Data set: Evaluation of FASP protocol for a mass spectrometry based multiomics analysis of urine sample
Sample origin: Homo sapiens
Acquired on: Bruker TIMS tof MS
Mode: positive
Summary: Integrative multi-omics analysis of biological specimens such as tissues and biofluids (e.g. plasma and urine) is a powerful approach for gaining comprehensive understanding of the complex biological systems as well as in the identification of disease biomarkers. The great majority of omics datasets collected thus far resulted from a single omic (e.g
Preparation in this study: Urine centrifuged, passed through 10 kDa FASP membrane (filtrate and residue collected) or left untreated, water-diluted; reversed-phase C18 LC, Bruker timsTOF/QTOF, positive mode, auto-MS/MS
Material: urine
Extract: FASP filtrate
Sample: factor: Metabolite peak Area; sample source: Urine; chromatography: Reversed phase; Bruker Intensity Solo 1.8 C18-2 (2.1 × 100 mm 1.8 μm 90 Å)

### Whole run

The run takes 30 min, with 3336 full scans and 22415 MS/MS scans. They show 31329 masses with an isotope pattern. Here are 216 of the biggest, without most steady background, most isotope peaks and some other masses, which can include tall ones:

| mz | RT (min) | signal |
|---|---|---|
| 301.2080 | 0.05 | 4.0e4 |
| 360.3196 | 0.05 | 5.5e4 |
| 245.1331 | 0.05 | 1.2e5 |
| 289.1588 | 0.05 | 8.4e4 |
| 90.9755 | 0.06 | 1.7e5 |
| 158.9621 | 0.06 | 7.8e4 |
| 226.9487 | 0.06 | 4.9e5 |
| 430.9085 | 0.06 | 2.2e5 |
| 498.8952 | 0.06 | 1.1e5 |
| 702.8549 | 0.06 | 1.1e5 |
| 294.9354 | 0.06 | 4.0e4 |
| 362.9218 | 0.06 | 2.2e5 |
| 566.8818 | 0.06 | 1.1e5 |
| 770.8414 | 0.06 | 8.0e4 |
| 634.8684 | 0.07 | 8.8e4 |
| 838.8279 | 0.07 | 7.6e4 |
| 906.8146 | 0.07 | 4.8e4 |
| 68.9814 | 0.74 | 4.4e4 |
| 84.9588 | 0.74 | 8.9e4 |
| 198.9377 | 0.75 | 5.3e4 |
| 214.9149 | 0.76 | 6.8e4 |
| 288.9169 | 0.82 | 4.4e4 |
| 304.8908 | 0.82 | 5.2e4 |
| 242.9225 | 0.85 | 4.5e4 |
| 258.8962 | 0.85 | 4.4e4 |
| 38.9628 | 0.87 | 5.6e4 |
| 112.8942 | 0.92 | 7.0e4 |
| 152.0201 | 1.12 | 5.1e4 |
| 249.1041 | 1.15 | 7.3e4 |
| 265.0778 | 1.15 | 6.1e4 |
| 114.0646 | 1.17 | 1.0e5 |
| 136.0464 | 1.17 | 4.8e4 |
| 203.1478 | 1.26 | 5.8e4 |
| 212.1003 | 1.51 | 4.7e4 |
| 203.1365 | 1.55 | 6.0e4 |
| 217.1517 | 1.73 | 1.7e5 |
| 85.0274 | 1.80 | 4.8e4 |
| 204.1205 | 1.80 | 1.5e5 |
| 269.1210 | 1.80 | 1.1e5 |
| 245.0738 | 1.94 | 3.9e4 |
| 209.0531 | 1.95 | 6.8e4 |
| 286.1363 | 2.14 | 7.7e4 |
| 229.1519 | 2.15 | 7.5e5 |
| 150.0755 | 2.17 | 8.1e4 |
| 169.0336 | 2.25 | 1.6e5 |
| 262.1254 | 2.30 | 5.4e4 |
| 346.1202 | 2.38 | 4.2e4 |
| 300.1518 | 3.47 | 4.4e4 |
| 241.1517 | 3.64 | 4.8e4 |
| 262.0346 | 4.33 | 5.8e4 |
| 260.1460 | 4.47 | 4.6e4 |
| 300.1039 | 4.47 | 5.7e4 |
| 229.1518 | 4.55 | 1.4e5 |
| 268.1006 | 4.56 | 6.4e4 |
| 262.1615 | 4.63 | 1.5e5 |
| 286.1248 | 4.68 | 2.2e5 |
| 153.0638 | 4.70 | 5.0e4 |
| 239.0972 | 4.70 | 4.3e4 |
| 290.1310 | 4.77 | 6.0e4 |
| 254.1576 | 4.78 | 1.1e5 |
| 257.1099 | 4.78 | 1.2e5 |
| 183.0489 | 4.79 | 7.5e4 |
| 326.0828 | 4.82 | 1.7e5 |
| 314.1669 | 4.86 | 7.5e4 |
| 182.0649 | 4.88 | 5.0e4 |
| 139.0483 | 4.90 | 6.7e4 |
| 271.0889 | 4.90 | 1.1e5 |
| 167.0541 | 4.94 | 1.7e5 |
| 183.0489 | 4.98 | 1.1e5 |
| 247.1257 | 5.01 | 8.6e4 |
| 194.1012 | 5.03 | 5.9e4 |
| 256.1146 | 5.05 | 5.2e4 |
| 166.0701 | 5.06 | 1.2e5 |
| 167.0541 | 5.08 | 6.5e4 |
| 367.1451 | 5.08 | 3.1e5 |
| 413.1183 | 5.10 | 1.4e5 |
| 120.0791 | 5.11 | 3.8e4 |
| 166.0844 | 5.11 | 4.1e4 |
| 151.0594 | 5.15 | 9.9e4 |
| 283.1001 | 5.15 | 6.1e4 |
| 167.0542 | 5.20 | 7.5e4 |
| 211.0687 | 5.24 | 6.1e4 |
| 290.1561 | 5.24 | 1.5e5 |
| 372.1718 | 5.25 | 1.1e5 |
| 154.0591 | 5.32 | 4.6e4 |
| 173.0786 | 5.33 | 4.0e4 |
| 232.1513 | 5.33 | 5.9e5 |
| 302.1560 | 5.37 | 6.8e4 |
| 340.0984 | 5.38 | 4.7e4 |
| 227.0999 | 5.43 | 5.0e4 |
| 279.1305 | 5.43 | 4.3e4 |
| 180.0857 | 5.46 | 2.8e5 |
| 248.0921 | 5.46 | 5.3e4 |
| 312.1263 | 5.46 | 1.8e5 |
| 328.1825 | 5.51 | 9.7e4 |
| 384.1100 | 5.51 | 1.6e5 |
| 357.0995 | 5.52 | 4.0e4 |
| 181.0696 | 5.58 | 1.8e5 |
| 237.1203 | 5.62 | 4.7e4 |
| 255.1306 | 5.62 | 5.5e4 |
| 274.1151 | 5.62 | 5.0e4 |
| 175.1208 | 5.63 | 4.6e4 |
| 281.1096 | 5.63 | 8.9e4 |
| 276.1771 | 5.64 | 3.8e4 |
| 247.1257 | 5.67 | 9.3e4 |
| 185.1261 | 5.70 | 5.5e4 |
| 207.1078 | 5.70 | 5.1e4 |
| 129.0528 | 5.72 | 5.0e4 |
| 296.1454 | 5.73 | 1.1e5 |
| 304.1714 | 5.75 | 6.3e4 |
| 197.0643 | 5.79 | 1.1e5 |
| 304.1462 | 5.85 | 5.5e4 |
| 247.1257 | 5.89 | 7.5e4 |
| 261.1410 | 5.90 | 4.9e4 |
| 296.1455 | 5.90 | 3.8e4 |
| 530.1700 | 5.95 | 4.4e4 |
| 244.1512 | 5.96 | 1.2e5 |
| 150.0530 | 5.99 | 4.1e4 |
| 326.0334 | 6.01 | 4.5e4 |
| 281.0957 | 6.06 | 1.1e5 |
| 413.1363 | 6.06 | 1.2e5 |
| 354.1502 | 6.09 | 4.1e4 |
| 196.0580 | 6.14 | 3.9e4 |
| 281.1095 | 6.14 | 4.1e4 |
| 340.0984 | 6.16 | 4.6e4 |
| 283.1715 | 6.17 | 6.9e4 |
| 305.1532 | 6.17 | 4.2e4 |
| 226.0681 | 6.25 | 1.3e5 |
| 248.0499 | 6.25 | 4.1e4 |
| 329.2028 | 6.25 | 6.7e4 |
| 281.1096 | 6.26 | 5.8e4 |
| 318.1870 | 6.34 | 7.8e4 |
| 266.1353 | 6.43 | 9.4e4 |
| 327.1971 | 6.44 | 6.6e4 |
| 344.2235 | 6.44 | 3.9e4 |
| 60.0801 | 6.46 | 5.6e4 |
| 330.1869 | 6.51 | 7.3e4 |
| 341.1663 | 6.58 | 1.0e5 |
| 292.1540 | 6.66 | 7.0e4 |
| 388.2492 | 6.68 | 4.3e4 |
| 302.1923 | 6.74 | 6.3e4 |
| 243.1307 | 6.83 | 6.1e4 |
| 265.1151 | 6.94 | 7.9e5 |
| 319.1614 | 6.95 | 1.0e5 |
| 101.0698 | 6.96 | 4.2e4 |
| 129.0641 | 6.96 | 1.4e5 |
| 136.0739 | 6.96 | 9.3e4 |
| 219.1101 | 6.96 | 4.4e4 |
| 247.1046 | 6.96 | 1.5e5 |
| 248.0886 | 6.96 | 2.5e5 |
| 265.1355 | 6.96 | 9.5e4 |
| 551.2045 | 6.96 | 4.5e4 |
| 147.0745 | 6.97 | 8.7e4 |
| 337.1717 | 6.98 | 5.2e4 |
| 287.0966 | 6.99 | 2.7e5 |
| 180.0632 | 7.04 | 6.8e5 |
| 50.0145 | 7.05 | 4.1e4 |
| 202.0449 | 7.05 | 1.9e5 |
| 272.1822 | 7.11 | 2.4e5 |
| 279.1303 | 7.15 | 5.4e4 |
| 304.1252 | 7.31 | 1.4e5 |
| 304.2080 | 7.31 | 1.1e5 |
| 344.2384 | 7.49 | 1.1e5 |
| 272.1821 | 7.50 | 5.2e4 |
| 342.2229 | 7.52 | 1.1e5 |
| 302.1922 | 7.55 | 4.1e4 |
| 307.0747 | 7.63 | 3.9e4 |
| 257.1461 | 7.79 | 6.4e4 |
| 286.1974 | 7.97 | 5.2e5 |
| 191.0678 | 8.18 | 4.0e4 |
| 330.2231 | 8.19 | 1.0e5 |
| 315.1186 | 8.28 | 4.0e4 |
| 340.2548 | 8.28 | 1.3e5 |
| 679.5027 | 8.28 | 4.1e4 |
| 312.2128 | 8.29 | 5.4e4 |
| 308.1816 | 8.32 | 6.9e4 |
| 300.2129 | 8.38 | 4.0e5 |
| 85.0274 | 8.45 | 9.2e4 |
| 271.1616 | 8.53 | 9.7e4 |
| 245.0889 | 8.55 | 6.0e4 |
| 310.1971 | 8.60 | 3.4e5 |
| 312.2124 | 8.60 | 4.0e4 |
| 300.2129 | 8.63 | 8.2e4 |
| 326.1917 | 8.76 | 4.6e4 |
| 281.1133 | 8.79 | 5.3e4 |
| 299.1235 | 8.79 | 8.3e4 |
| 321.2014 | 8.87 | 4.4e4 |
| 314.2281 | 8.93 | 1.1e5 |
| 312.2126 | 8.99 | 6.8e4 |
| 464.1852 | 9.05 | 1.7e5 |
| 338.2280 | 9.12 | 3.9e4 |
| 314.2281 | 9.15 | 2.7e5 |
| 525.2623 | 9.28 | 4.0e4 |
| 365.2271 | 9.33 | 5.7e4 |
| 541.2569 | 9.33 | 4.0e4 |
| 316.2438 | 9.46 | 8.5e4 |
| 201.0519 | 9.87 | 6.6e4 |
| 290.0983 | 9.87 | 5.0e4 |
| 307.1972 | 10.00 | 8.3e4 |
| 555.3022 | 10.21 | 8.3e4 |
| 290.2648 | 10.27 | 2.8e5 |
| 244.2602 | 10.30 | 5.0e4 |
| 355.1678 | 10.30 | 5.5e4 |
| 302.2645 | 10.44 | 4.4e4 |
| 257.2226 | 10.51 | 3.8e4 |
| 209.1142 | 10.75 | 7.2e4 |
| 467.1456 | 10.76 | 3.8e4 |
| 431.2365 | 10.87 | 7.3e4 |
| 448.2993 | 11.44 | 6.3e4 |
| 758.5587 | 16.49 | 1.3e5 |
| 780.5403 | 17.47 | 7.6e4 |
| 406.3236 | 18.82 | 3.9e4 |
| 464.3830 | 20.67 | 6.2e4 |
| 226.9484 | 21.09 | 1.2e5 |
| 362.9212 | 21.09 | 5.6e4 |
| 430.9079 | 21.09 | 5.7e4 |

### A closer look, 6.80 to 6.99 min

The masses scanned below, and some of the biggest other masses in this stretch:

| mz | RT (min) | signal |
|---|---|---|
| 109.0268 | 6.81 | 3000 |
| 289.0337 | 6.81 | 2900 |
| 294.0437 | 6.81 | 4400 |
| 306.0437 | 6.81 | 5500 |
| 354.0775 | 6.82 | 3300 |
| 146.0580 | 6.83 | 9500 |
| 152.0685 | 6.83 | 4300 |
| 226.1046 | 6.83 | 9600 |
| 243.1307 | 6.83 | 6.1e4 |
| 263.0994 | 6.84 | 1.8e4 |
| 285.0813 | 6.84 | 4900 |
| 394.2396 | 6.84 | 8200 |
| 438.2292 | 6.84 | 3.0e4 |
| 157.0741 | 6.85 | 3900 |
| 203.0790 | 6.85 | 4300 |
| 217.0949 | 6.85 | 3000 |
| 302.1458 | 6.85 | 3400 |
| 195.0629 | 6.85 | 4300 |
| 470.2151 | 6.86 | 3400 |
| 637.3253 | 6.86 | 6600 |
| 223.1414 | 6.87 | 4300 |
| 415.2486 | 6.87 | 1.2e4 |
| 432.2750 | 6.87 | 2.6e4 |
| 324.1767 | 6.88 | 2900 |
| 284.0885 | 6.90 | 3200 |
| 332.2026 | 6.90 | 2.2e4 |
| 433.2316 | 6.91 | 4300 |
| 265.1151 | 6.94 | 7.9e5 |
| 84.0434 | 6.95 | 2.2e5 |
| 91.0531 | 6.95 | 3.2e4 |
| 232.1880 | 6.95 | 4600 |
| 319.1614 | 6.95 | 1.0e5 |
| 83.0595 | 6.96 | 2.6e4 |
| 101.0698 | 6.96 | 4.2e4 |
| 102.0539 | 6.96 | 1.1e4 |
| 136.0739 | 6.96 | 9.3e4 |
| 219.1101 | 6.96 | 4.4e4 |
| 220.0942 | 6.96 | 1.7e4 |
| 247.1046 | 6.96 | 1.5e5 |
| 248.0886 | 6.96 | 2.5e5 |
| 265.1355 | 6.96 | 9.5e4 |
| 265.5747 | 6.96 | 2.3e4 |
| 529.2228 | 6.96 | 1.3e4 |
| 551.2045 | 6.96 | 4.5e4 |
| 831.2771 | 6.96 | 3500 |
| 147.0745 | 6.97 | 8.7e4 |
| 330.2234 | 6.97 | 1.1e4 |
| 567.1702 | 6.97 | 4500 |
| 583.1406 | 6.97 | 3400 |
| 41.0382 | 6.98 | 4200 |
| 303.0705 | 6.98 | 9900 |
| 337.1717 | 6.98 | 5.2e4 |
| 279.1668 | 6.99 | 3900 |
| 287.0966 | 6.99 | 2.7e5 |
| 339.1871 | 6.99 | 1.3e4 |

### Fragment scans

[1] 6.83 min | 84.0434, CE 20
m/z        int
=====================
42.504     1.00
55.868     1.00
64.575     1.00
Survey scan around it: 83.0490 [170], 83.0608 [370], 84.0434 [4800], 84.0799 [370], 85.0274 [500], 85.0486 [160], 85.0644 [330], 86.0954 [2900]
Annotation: Ion formula probably C4H6NO+. Possibly formed in the source. Much of the strong signal is not assigned to this ion.

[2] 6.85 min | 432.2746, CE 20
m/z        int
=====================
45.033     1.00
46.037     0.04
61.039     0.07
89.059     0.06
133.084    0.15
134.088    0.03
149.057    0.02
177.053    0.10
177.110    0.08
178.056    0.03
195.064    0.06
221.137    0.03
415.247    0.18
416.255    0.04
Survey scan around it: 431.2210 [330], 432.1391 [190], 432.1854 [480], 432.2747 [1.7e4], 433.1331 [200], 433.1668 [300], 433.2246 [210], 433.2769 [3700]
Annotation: [M+NH4]+ of C18H38O10; best candidate, uncertain: Nonaethylene glycol, OCCOCCOCCOCCOCCOCCOCCOCCOCCO. Estimated probability 0.68.
Ranked candidates for C18H38O10 [M+NH4]+: Nonaethylene glycol, OCCOCCOCCOCCOCCOCCOCCOCCOCCO 68%; not listed 32%
Assigned peaks: 415.247 C18H39O10+; 195.064 C10H11O4+; 177.110 C8H17O4+; 177.053 C10H9O3+; 133.084 C6H13O3+; 89.059 C4H9O2+; 45.033 C2H5O+

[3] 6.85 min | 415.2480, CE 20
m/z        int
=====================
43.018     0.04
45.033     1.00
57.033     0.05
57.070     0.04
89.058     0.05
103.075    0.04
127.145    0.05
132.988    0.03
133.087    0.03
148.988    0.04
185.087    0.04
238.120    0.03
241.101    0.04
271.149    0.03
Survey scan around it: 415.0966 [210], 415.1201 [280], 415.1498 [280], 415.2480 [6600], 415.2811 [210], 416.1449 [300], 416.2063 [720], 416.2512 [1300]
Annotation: Elutes with scan 2, and together they fit one molecule, C18H38O10, as [M+NH4]+ there and [M+H]+ here. [M+H]+ of C18H38O10; best candidate, uncertain: Nonaethylene glycol, OCCOCCOCCOCCOCCOCCOCCOCCOCCO. Another ion of the same compound would help confirm this. Estimated probability 0.59.
Assigned peaks: 89.058 C4H9O2+; 57.033 C3H5O+; 45.033 C2H5O+; 43.018 C2H3O+

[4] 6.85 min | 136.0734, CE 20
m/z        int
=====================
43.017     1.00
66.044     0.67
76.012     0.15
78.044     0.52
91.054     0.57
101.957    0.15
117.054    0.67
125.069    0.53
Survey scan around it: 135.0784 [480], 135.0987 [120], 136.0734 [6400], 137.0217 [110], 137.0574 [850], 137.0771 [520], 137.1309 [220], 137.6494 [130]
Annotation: Ion formula C8H10NO+; adduct and structure open. A better scan would help confirm this. Much of the strong signal is not assigned to this ion.

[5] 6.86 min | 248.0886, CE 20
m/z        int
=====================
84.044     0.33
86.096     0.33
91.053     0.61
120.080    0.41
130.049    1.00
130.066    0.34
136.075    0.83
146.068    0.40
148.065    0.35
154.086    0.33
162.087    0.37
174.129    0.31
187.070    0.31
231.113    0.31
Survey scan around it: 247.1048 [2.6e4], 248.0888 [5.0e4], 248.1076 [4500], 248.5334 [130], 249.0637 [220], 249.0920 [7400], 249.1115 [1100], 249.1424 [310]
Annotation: Ion formula probably C13H14NO4+. Another ion of the same compound would help confirm this. Estimated probability 0.90.
Assigned peaks: 136.075 C8H10NO+; 130.066 C9H8N+; 130.049 C5H8NO3+; 120.080 C8H10N+; 91.053 C7H7+; 84.044 C4H6NO+

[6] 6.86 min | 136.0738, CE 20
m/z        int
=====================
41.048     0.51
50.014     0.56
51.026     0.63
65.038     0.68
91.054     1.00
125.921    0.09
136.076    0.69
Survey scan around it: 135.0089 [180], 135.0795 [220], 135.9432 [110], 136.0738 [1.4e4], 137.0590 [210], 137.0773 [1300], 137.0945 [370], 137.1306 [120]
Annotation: Ion formula C8H10NO+; adduct and structure open. Estimated probability 1.00.
Assigned peaks: 136.076 C8H10NO+ precursor; 91.054 C7H7+; 65.038 C5H5+

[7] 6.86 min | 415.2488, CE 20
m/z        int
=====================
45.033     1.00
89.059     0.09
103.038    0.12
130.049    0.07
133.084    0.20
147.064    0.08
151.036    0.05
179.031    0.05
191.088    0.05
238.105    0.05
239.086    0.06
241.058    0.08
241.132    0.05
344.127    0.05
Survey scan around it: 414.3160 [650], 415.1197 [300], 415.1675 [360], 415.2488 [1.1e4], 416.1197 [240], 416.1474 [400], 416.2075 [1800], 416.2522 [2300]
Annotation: Appears at about the same time as scan 2, and the two masses fit one molecule, C18H38O10, as [M+NH4]+ there and [M+H]+ here. [M+H]+ of C18H38O10; best candidate, uncertain: Nonaethylene glycol, OCCOCCOCCOCCOCCOCCOCCOCCOCCO. Another ion of the same compound would help confirm this. Estimated probability 0.61.
Assigned peaks: 191.088 C8H15O5+; 147.064 C6H11O4+; 133.084 C6H13O3+; 103.038 C4H7O3+; 89.059 C4H9O2+; 45.033 C2H5O+

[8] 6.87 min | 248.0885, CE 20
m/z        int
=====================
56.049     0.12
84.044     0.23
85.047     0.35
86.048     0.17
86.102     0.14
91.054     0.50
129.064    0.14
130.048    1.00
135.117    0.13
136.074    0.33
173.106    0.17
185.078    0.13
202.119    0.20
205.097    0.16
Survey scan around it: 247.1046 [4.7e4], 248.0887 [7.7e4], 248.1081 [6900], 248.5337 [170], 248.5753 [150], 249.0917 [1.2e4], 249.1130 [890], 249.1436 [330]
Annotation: Ion formula probably C13H14NO4+. Another ion of the same compound would help confirm this. Estimated probability 0.77.
Assigned peaks: 136.074 C8H10NO+; 130.048 C5H8NO3+; 91.054 C7H7+; 84.044 C4H6NO+; 56.049 C3H6N+

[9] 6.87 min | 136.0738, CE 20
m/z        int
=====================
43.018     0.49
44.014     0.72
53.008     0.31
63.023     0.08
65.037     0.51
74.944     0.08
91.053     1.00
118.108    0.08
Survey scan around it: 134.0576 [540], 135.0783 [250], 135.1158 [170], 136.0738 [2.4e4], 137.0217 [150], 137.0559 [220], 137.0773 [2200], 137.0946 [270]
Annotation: Comes out with scan 8, whose fragments include this mass, so it may be a piece broken off in the ion source. Without that clue: Ion formula C8H10NO+; adduct and structure open. A better scan would help confirm this. Estimated probability 0.98.
Assigned peaks: 91.053 C7H7+; 65.037 C5H5+; 63.023 C5H3+; 44.014 CH2NO+; 43.018 C2H3O+

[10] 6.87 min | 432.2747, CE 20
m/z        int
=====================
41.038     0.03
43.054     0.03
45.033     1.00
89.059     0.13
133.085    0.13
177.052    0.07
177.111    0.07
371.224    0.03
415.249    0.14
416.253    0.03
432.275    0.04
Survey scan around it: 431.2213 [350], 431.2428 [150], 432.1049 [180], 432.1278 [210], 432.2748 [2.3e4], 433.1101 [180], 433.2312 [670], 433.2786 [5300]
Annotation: [M+NH4]+ of C18H38O10; best candidate, uncertain: Nonaethylene glycol, OCCOCCOCCOCCOCCOCCOCCOCCOCCO. Estimated probability 0.68. Class: Organooxygen compounds.
Ranked candidates for C18H38O10 [M+NH4]+: Nonaethylene glycol, OCCOCCOCCOCCOCCOCCOCCOCCOCCO 68%; not listed 32%
Assigned peaks: 432.275 C18H42NO10+ precursor; 415.249 C18H39O10+; 177.111 C8H17O4+; 177.052 C10H9O3+; 133.085 C6H13O3+; 89.059 C4H9O2+; 45.033 C2H5O+

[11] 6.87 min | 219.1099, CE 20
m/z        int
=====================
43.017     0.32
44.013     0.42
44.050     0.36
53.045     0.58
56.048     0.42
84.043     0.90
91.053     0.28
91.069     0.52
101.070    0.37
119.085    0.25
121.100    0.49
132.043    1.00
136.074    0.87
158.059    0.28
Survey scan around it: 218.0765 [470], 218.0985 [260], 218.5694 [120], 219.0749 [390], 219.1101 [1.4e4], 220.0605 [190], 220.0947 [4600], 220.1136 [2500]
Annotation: Likely formula C12H14N2O2 ([M+H]+, ion C12H15N2O2+). A better scan would help confirm this. Estimated probability 0.72.
Assigned peaks: 158.059 C10H8NO+; 136.074 C8H10NO+; 132.043 C8H6NO+; 121.100 C9H13+; 119.085 C9H11+; 101.070 C4H9N2O+; 91.053 C7H7+; 84.043 C4H6NO+; 56.048 C3H6N+; 44.050 C2H6N+; 44.013 CH2NO+; 43.017 C2H3O+

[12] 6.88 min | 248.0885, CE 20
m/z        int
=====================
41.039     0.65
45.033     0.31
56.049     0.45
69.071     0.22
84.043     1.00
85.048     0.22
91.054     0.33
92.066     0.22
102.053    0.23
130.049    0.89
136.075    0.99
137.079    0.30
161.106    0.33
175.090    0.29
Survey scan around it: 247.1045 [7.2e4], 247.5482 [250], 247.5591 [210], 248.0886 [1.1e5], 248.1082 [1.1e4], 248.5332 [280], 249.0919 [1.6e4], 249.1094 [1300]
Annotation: Ion formula probably C13H14NO4+. Another ion of the same compound would help confirm this. Estimated probability 0.73.
Assigned peaks: 136.075 C8H10NO+; 130.049 C5H8NO3+; 102.053 C4H8NO2+; 91.054 C7H7+; 84.043 C4H6NO+; 69.071 C5H9+; 56.049 C3H6N+; 45.033 C2H5O+; 41.039 C3H5+

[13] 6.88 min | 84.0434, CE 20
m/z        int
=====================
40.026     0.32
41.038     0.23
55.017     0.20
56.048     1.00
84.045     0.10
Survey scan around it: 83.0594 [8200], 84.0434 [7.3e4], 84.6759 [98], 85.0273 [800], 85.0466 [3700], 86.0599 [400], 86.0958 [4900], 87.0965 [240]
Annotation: Appears at about the same time as scan 5, whose fragments include this mass, so it may be a piece broken off in the ion source. Without that clue: Ion formula probably C4H6NO+. Possibly formed in the source. Estimated probability 0.78.
Assigned peaks: 84.045 C4H6NO+ precursor; 56.048 C3H6N+; 55.017 C3H3O+; 41.038 C3H5+

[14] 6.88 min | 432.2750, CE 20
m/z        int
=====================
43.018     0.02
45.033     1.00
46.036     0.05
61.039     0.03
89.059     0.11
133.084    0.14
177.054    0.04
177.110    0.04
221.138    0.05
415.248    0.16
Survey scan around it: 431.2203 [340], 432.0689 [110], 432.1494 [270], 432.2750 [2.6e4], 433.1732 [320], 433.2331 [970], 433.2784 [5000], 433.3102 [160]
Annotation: [M+NH4]+ of C18H38O10; best candidate, uncertain: Nonaethylene glycol, OCCOCCOCCOCCOCCOCCOCCOCCOCCO. Estimated probability 0.69.
Ranked candidates for C18H38O10 [M+NH4]+: Nonaethylene glycol, OCCOCCOCCOCCOCCOCCOCCOCCOCCO 69%; not listed 31%
Assigned peaks: 415.248 C18H39O10+; 221.138 C10H21O5+; 177.054 C10H9O3+; 133.084 C6H13O3+; 89.059 C4H9O2+; 45.033 C2H5O+

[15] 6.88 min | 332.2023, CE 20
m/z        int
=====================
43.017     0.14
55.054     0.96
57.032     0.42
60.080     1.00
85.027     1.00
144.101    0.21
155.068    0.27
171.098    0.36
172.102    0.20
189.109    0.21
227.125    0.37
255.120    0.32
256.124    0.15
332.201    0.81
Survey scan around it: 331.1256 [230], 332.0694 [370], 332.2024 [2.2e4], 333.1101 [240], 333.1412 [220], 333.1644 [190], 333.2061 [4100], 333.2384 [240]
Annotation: Likely the lipid CAR 9:1;O2 (C16H29NO6, [M+H]+). Estimated probability 0.80.
Assigned peaks: 332.201 C16H30NO6+ precursor; 255.120 C13H19O5+; 227.125 C12H19O4+; 189.109 C9H17O4+; 144.101 C7H14NO2+; 85.027 C4H5O2+; 60.080 C3H10N+; 57.032 C3H5O+; 55.054 C4H7+; 43.017 C2H3O+

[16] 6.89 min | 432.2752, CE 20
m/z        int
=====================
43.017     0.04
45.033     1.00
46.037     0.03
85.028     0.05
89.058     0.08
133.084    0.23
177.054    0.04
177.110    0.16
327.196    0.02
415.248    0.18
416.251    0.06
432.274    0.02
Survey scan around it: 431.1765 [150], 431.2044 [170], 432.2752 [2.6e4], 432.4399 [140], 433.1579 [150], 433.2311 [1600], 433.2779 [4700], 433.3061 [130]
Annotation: [M+NH4]+ of C18H38O10; best candidate, uncertain: Nonaethylene glycol, OCCOCCOCCOCCOCCOCCOCCOCCOCCO. Estimated probability 0.68.
Ranked candidates for C18H38O10 [M+NH4]+: Nonaethylene glycol, OCCOCCOCCOCCOCCOCCOCCOCCOCCO 68%; not listed 32%
Assigned peaks: 432.274 C18H42NO10+ precursor; 415.248 C18H39O10+; 177.110 C8H17O4+; 133.084 C6H13O3+; 89.058 C4H9O2+; 85.028 C4H5O2+; 45.033 C2H5O+

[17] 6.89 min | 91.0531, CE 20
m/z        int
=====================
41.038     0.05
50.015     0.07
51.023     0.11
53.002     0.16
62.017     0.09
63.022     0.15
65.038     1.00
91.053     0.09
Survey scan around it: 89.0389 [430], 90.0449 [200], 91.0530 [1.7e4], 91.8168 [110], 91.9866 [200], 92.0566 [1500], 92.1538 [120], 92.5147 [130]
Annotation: Comes out with scan 11, which has this ion among its fragments, so it may be a piece formed before the scan. From this scan alone: Ion formula C7H7+; adduct and structure open. A better scan would help confirm this. Estimated probability 0.96.
Assigned peaks: 91.053 C7H7+ precursor; 65.038 C5H5+; 63.022 C5H3+; 51.023 C4H3+; 41.038 C3H5+

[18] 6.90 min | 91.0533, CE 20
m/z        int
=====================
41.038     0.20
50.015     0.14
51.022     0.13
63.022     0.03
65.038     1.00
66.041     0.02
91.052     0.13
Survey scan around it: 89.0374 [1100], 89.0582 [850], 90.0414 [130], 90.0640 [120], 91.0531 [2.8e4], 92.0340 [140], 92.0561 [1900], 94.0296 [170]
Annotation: Appears at about the same time as scan 11, which has this ion among its fragments, so it may be a piece formed before the scan. Going by this scan only: Ion formula C7H7+; adduct and structure open. Estimated probability 0.99.
Assigned peaks: 91.052 C7H7+ precursor; 65.038 C5H5+; 51.022 C4H3+; 41.038 C3H5+

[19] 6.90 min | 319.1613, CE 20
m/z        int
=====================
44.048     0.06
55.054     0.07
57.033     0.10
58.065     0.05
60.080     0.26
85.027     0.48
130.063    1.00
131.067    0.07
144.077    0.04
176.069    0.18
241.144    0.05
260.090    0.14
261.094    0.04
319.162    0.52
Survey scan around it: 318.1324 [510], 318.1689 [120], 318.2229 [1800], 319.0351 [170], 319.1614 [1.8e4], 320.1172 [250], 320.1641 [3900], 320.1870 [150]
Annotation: [M+H]+ of C17H22N2O4; best candidate, uncertain: C[N+](C)(C)CC(CC(=O)[O-])OC(=O)Cc1c[nH]c2ccccc12. Estimated probability 0.51.
Ranked candidates for C17H22N2O4 [M+H]+: C[N+](C)(C)CC(CC(=O)[O-])OC(=O)Cc1c[nH]c2ccccc12 51%; C[N+](C)(C)CC(CC(=O)[O-])OC(=O)Cn1ccc2ccccc21 (in silico) 3%; not listed 46%
Assigned peaks: 319.162 C17H23N2O4+ precursor; 260.090 C14H14NO4+; 241.144 C13H21O4+; 176.069 C10H10NO2+; 130.063 C9H8N+; 85.027 C4H5O2+; 60.080 C3H10N+; 58.065 C3H8N+; 57.033 C3H5O+; 55.054 C4H7+; 44.048 C2H6N+

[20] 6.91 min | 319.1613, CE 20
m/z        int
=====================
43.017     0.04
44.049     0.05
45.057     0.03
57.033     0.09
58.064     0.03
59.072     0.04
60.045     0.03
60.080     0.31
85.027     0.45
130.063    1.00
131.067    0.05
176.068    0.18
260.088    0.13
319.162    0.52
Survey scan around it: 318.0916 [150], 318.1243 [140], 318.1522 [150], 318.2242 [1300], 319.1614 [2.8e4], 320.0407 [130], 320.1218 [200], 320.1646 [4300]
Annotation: [M+H]+ of C17H22N2O4; best candidate, uncertain: C[N+](C)(C)CC(CC(=O)[O-])OC(=O)Cc1c[nH]c2ccccc12. Estimated probability 0.52.
Ranked candidates for C17H22N2O4 [M+H]+: C[N+](C)(C)CC(CC(=O)[O-])OC(=O)Cc1c[nH]c2ccccc12 52%; C[N+](C)(C)CC(CC(=O)[O-])OC(=O)Cn1ccc2ccccc21 (in silico) 3%; not listed 45%
Assigned peaks: 319.162 C17H23N2O4+ precursor; 260.088 C14H14NO4+; 176.068 C10H10NO2+; 130.063 C9H8N+; 85.027 C4H5O2+; 60.080 C3H10N+; 57.033 C3H5O+; 44.049 C2H6N+

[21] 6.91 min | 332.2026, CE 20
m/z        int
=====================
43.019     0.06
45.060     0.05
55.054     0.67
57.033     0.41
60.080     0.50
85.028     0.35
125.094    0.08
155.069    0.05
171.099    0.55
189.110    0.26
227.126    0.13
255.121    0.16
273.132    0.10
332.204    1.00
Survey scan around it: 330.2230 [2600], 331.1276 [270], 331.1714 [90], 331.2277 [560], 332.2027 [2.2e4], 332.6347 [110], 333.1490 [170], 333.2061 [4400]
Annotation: Likely the lipid CAR 9:1;O2 (C16H29NO6, [M+H]+). Estimated probability 0.81.
Assigned peaks: 332.204 C16H30NO6+ precursor; 273.132 C13H21O6+; 255.121 C13H19O5+; 227.126 C12H19O4+; 189.110 C9H17O4+; 171.099 C9H15O3+; 155.069 C8H11O3+; 125.094 C8H13O+; 85.028 C4H5O2+; 60.080 C3H10N+; 57.033 C3H5O+; 55.054 C4H7+; 43.019 C2H3O+

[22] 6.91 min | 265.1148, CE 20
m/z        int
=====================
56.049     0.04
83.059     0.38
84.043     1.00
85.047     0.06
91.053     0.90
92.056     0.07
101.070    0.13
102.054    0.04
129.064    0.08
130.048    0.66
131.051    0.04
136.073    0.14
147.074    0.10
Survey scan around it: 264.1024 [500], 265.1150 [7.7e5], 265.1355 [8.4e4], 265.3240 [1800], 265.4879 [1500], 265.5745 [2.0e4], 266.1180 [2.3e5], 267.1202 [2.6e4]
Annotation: Ion formula C13H17N2O4+; adduct and structure open. Estimated probability 1.00.
Assigned peaks: 147.074 C5H11N2O3+; 136.073 C8H10NO+; 130.048 C5H8NO3+; 129.064 C5H9N2O2+; 102.054 C4H8NO2+; 101.070 C4H9N2O+; 91.053 C7H7+; 84.043 C4H6NO+; 83.059 C4H7N2+; 56.049 C3H6N+

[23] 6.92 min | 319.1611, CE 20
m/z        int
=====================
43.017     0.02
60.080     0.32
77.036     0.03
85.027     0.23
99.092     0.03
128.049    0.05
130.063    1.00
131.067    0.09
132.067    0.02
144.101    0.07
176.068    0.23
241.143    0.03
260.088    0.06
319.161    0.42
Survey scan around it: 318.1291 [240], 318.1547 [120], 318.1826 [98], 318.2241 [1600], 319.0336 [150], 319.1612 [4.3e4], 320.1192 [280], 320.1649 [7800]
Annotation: [M+H]+ of C17H22N2O4; best candidate, uncertain: C[N+](C)(C)CC(CC(=O)[O-])OC(=O)Cc1c[nH]c2ccccc12. Estimated probability 0.52.
Ranked candidates for C17H22N2O4 [M+H]+: C[N+](C)(C)CC(CC(=O)[O-])OC(=O)Cc1c[nH]c2ccccc12 52%; C[N+](C)(C)CC(CC(=O)[O-])OC(=O)Cn1ccc2ccccc21 (in silico) 3%; not listed 45%
Assigned peaks: 319.161 C17H23N2O4+ precursor; 260.088 C14H14NO4+; 176.068 C10H10NO2+; 144.101 C7H14NO2+; 130.063 C9H8N+; 128.049 C9H6N+; 85.027 C4H5O2+; 60.080 C3H10N+

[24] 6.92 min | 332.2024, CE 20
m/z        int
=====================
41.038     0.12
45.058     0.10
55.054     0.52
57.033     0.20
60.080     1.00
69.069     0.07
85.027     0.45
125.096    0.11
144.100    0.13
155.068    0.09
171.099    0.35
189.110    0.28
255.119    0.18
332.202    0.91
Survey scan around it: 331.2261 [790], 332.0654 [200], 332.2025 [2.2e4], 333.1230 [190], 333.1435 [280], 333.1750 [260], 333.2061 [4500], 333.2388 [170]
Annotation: Likely the lipid CAR 9:1;O2 (C16H29NO6, [M+H]+). Estimated probability 0.80.
Assigned peaks: 332.202 C16H30NO6+ precursor; 255.119 C13H19O5+; 189.110 C9H17O4+; 171.099 C9H15O3+; 155.068 C8H11O3+; 144.100 C7H14NO2+; 125.096 C8H13O+; 85.027 C4H5O2+; 69.069 C5H9+; 60.080 C3H10N+; 57.033 C3H5O+; 55.054 C4H7+; 41.038 C3H5+

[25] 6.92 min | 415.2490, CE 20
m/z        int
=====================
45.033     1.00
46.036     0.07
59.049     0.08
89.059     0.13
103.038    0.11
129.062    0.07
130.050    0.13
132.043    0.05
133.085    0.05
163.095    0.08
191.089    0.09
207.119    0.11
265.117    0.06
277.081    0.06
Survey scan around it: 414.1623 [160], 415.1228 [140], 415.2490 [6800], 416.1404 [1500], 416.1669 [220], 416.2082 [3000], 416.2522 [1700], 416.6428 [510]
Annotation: Appears at about the same time as scan 2, and the two masses fit one molecule, C18H38O10, as [M+NH4]+ there and [M+H]+ here. [M+H]+ of C18H38O10; best candidate, uncertain: Nonaethylene glycol, OCCOCCOCCOCCOCCOCCOCCOCCOCCO. Another ion of the same compound would help confirm this. Estimated probability 0.61.
Assigned peaks: 207.119 C9H19O5+; 191.089 C8H15O5+; 163.095 C7H15O4+; 133.085 C6H13O3+; 103.038 C4H7O3+; 89.059 C4H9O2+; 59.049 C3H7O+; 45.033 C2H5O+

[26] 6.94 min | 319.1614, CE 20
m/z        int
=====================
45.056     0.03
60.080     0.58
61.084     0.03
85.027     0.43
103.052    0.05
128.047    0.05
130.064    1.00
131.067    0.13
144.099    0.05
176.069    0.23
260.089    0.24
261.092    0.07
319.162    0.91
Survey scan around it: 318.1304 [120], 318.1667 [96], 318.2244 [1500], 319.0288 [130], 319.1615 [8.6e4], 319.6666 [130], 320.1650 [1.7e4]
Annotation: [M+H]+ of C17H22N2O4; best candidate, uncertain: C[N+](C)(C)CC(CC(=O)[O-])OC(=O)Cc1c[nH]c2ccccc12. Estimated probability 0.53.
Ranked candidates for C17H22N2O4 [M+H]+: C[N+](C)(C)CC(CC(=O)[O-])OC(=O)Cc1c[nH]c2ccccc12 53%; C[N+](C)(C)CC(CC(=O)[O-])OC(=O)Cn1ccc2ccccc21 (in silico) 3%; not listed 44%
Assigned peaks: 319.162 C17H23N2O4+ precursor; 260.089 C14H14NO4+; 176.069 C10H10NO2+; 130.064 C9H8N+; 128.047 C9H6N+; 103.052 C8H7+; 85.027 C4H5O2+; 60.080 C3H10N+

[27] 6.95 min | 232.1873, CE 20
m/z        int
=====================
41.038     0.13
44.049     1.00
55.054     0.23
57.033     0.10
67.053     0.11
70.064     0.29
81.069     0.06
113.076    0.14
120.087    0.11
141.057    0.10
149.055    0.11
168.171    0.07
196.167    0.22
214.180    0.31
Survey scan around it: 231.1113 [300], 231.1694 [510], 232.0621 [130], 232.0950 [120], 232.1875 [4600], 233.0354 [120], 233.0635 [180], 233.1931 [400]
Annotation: Ion formula C12H26NO3+; adduct and structure open. A better scan would help confirm this. Estimated probability 0.93.
Assigned peaks: 214.180 C12H24NO2+; 196.167 C12H22NO+; 81.069 C6H9+; 70.064 C4H8N+; 67.053 C5H7+; 57.033 C3H5O+; 55.054 C4H7+; 44.049 C2H6N+; 41.038 C3H5+

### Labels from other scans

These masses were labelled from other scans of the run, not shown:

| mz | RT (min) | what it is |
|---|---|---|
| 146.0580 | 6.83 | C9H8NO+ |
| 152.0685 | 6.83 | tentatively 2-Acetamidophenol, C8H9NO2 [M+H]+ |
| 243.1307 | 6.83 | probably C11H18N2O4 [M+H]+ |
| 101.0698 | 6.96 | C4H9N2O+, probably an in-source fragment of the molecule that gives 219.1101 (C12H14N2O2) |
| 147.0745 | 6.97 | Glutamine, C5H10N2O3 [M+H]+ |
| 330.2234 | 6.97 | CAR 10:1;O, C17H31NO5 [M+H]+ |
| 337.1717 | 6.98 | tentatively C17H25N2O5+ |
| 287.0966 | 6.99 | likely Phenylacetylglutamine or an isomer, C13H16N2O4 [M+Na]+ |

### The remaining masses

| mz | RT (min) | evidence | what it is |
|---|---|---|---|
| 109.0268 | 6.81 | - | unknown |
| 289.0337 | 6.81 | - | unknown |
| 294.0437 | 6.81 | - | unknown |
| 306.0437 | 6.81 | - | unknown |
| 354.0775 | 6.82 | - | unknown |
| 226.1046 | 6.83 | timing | probably [M+H-NH3]+ of the molecule that gives 243.1307 (C11H18N2O4) |
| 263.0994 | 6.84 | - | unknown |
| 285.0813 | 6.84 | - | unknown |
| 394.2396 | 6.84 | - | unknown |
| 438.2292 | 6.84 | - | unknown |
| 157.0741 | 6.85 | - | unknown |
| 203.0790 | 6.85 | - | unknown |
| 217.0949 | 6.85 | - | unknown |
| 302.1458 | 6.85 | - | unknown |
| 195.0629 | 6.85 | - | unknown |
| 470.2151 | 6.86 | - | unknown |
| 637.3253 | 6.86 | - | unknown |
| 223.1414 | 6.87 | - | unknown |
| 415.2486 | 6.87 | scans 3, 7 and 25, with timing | probably [M+H]+ of the molecule that gives 432.2750 (tentatively Nonaethylene glycol), usually a lab contaminant |
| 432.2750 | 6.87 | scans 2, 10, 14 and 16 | tentatively Nonaethylene glycol, C18H38O10 [M+NH4]+, usually a lab contaminant |
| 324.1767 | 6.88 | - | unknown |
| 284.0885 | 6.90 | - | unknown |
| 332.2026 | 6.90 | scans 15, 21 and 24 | likely CAR 9:1;O2, C16H29NO6 [M+H]+ |
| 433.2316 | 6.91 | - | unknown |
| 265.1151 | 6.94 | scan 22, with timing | probably [M+H]+ of the molecule that gives 287.0966 (likely Phenylacetylglutamine or an isomer) |
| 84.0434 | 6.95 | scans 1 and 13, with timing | C4H6NO+, probably an in-source fragment of the molecule that gives 248.0886 (tentatively C13H14NO4+) |
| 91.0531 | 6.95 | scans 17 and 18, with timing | C7H7+, probably an in-source fragment of the molecule that gives 219.1101 (C12H14N2O2) |
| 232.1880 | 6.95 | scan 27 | probably C12H26NO3+ |
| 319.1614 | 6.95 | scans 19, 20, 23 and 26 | tentatively C[N+](C)(C)CC(CC(=O)[O-])OC(=O)Cc1c[nH]c2ccccc12, C17H22N2O4 [M+H]+ |
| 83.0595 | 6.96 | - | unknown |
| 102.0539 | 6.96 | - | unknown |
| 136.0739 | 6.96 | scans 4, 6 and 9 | probably C8H10NO+ (the spectrum may be mixed) |
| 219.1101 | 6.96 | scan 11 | probably C12H14N2O2 [M+H]+ |
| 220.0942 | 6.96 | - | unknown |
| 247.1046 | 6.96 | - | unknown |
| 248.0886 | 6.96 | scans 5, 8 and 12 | tentatively C13H14NO4+ |
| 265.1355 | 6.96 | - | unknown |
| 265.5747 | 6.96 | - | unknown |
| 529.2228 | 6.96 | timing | probably [2M+H]+ of the molecule that gives 287.0966 (likely Phenylacetylglutamine or an isomer) |
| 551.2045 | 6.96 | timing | probably [2M+Na]+ of the molecule that gives 287.0966 (likely Phenylacetylglutamine or an isomer) |
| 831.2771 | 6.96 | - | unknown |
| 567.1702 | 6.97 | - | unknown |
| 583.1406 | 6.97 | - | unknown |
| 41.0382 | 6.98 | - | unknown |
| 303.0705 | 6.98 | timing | probably [M+K]+ of the molecule that gives 287.0966 (likely Phenylacetylglutamine or an isomer) |
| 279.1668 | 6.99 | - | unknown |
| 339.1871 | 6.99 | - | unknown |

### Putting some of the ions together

- At 6.83 min, 2 masses probably come from one molecule, C11H18N2O4: 243.1307 [M+H]+ and 226.1046 [M+H-NH3]+.
- At 6.87 min, 2 masses probably come from one molecule, tentatively Nonaethylene glycol (C18H38O10), usually a lab contaminant: 432.2750 [M+NH4]+ and 415.2486 [M+H]+.
- At 6.96 min, 3 masses probably come from one molecule, C12H14N2O2: 219.1101 [M+H]+, 91.0531 fragment and 101.0698 fragment.
- At 6.99 min, 5 masses probably come from one molecule, likely Phenylacetylglutamine or an isomer (C13H16N2O4): 287.0966 [M+Na]+, 265.1151 [M+H]+, 303.0705 [M+K]+, 529.2228 [2M+H]+ and 551.2045 [2M+Na]+.